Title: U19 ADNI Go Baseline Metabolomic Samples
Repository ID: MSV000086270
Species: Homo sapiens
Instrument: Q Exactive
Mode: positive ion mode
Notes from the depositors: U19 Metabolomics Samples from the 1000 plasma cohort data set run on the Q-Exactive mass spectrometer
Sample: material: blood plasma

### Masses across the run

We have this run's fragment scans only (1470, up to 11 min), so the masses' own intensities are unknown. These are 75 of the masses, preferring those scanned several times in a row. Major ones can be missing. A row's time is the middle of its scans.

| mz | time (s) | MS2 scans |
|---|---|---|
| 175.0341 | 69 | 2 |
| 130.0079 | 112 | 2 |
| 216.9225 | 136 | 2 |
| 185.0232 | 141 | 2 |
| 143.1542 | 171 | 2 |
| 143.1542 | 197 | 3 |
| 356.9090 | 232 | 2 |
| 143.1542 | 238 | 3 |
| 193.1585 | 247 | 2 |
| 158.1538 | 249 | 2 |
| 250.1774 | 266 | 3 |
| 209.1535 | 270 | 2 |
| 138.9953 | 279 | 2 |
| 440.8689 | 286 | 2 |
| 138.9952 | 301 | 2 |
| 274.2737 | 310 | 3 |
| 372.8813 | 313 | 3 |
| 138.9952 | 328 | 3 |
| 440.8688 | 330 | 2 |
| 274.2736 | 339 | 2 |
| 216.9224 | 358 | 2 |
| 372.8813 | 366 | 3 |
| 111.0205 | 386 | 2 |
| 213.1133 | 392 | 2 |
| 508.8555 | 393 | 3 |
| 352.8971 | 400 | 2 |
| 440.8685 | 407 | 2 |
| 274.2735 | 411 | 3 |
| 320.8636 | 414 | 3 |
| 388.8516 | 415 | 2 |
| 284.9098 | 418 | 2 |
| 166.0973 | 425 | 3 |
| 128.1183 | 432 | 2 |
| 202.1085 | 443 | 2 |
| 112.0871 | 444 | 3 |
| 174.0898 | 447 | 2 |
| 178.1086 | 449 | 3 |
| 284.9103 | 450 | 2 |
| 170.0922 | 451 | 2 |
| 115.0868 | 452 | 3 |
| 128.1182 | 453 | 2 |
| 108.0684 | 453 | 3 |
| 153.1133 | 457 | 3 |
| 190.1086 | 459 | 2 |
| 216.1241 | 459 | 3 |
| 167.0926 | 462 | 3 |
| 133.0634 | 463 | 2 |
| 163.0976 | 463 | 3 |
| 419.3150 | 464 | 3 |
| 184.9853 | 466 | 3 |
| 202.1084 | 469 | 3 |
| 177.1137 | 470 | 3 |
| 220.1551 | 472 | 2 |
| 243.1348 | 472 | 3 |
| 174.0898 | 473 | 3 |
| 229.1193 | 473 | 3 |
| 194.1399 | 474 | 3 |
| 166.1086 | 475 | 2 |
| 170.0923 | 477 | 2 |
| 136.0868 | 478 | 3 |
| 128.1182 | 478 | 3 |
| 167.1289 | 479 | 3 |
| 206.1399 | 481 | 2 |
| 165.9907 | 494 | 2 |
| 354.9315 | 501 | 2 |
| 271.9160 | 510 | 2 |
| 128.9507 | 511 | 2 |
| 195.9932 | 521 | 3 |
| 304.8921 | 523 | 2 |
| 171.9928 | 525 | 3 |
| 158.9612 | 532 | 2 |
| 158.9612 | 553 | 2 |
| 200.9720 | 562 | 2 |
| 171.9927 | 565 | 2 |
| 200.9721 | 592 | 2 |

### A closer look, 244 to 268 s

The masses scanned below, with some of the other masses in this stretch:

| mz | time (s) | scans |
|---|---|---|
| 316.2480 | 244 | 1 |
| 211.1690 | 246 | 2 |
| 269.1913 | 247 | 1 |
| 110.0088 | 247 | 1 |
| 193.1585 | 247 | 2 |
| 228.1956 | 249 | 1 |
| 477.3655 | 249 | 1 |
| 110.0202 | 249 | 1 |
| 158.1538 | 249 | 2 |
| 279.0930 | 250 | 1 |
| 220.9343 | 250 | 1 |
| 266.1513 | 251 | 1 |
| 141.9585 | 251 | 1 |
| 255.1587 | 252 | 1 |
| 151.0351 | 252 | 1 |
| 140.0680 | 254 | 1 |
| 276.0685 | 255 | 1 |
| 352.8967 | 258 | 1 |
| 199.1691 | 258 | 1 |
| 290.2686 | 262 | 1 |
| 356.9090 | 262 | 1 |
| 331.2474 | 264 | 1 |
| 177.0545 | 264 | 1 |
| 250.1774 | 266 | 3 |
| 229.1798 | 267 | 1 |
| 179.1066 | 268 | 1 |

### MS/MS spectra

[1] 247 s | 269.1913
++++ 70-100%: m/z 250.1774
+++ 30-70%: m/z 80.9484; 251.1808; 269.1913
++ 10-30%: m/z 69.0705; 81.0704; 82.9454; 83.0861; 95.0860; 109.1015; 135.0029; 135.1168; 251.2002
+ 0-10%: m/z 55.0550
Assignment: By mass alone: 135.1168 C10H15+, 109.1015 C8H13+, 95.0860 C7H11+.

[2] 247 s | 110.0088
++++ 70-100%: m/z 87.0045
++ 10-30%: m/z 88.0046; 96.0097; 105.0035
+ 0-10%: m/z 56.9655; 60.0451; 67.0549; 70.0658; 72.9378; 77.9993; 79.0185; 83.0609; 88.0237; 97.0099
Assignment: Probably not a sample metabolite as such: magnesium adduct ion, MgC3H4NO2+. Estimated probability 0.94.

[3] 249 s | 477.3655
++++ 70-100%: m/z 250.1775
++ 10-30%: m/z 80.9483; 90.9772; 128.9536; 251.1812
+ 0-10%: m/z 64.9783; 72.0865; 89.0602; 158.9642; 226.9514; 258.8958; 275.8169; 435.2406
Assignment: Tentatively 13-aminotridec-8-enoic acid, NCCCCC=CCCCCCCC(=O)O or a related isomer (C13H25NO2, [2M+Na]+). This ion alone may not settle the call. Estimated probability 0.62.
Peak assignments: 250.1775 = C13H25NNaO2+

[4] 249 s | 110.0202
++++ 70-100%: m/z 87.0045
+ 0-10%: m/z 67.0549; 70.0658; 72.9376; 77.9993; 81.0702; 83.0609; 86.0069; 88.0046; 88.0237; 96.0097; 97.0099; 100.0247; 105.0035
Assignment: Likely inorganic or metal-containing ion. Estimated probability 0.91.

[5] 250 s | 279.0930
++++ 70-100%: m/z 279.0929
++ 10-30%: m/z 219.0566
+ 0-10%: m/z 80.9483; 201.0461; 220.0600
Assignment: Best ion formula, uncertain: C18H16OP+.

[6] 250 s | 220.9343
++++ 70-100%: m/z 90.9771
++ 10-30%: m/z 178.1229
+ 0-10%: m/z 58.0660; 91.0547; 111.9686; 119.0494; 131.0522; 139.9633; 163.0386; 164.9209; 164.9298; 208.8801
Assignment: Likely inorganic or metal-containing ion. Estimated probability 0.80.

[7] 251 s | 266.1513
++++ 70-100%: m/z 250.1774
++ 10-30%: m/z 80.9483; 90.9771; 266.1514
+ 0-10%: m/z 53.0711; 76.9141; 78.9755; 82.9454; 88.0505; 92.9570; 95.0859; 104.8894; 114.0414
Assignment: Comes out with scan 3, and the two masses fit one molecule, C13H25NO2, as [2M+Na]+ there and [M+K]+ here. So this ion is probably C13H25KNO2+.

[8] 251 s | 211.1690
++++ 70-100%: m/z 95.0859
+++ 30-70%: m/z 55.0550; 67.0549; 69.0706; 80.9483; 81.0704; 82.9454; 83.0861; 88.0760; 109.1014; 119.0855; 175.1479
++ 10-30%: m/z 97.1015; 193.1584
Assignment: Elutes with scan 3, and the two masses fit one molecule, C13H25NO2, as [2M+Na]+ there and [M+H-NH3]+ here. Going by this scan only: Probably FA 13:1;O, C13H24O3, as [M+H-H2O]+. Estimated probability 0.71.
Peak assignments: 193.1584 = C13H21O+ loss of H2O | 175.1479 = C13H19+ loss of 2 H2O | 109.1014 = C8H13+ | 97.1015 = C7H13+ | 95.0859 = C7H11+ | 83.0861 = C6H11+ | 81.0704 = C6H9+ | 69.0706 = C5H9+ | 67.0549 = C5H7+ | 55.0550 = C4H7+

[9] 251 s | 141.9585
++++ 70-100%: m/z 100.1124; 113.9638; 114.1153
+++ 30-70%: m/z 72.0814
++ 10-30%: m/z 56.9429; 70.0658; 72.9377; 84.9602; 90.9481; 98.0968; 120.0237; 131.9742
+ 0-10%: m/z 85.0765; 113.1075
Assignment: Likely inorganic or metal-containing ion. A better scan would help confirm this. Estimated probability 0.78.

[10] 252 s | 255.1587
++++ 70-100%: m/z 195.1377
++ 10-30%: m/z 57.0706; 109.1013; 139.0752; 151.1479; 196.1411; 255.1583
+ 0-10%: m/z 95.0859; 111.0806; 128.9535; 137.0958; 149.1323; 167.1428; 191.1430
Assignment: Likely formula C14H22O4 ([M+H]+, ion C14H23O4+). Estimated probability 0.89.
Peak assignments: 255.1583 = C14H23O4+ (precursor) | 195.1377 = C12H19O2+ loss of C2H4O2 | 191.1430 = C13H19O+ loss of CH2O2 + H2O | 167.1428 = C11H19O+ loss of C3H4O3 | 151.1479 = C11H19+ | 149.1323 = C11H17+ | 139.0752 = C8H11O2+ | 137.0958 = C9H13O+ | 111.0806 = C7H11O+ | 109.1013 = C8H13+ | 95.0859 = C7H11+ | 57.0706 = C4H9+

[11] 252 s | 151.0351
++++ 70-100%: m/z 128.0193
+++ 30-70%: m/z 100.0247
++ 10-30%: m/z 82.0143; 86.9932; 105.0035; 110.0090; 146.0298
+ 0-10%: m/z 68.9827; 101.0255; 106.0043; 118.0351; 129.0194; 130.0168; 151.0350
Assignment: Probably not a sample metabolite as such: magnesium adduct ion, MgC5H7N2O2+. Estimated probability 0.79.

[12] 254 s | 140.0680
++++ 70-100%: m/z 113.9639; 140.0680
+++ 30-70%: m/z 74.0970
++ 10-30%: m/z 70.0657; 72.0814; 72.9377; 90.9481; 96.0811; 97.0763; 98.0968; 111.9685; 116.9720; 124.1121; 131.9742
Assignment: Unassigned.

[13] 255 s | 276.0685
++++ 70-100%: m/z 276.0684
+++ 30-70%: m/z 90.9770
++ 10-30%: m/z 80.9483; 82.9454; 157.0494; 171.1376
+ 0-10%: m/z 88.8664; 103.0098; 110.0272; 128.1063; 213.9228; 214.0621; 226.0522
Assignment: No confident match or formula.

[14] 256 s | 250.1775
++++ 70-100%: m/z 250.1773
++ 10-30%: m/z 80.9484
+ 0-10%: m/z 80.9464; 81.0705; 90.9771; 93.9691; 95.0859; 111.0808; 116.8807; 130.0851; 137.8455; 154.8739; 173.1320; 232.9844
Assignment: The ion is C13H25NNaO2+. This ion alone may not settle the call.

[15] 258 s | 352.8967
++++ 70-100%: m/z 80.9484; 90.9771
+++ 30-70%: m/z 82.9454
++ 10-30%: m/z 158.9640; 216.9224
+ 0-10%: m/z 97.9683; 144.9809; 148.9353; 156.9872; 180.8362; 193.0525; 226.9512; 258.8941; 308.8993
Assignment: Likely inorganic or metal-containing ion. Estimated probability 0.80.

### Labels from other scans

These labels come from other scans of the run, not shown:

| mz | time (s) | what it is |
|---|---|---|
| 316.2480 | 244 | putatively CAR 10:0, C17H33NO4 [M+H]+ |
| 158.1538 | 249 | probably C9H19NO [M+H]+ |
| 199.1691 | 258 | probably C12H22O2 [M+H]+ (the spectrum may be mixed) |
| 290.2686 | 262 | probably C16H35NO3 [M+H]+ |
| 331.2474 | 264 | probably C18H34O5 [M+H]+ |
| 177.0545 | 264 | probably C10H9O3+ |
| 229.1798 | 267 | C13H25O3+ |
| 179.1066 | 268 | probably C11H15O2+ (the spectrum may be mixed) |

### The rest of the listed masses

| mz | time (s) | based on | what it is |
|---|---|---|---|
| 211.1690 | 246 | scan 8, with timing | likely FA 13:1;O, C13H24O3 [M+H-H2O]+, though it may just be [M+H-NH3]+ of the molecule that gives 477.3655 (tentatively 13-aminotridec-8-enoic acid or an isomer) |
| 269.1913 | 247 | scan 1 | unknown |
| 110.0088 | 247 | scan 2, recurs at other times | probably a magnesium adduct ion (perhaps background, or a peak's tail) |
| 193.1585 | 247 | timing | probably [M+H-2H2O]+ of the molecule that gives 211.1690 (likely FA 13:1;O) |
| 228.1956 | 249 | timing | probably [M+H]+ of the molecule that gives 477.3655 (tentatively 13-aminotridec-8-enoic acid or an isomer) |
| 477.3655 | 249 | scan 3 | tentatively 13-aminotridec-8-enoic acid or an isomer, C13H25NO2 [2M+Na]+ |
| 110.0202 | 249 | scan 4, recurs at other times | probably an inorganic or metal-containing ion (perhaps background, or a peak's tail) |
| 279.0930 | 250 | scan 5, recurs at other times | tentatively C18H16OP+ (perhaps background, or a peak's tail) |
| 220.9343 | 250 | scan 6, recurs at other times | probably an inorganic or metal-containing ion (perhaps background, or a peak's tail) |
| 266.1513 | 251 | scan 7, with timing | probably [M+K]+ of the molecule that gives 477.3655 (tentatively 13-aminotridec-8-enoic acid or an isomer) |
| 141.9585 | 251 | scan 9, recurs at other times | probably an inorganic or metal-containing ion (perhaps background, or a peak's tail) |
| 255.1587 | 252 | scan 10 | probably C14H22O4 [M+H]+ |
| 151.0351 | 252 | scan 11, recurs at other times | probably a magnesium adduct ion (perhaps background, or a peak's tail) |
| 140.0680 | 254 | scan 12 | unknown |
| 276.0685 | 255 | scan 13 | unknown |
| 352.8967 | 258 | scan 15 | probably an inorganic or metal-containing ion |
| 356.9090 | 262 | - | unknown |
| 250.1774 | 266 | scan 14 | probably C13H25NNaO2+ |

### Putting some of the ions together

- At 246 s, 2 masses probably come from one molecule, likely FA 13:1;O (C13H24O3): 211.1690 [M+H-H2O]+ and 193.1585 [M+H-2H2O]+.
- At 249 s, 3 masses probably come from one molecule, tentatively 13-aminotridec-8-enoic acid or an isomer (C13H25NO2): 477.3655 [2M+Na]+, 228.1956 [M+H]+ and 266.1513 [M+K]+.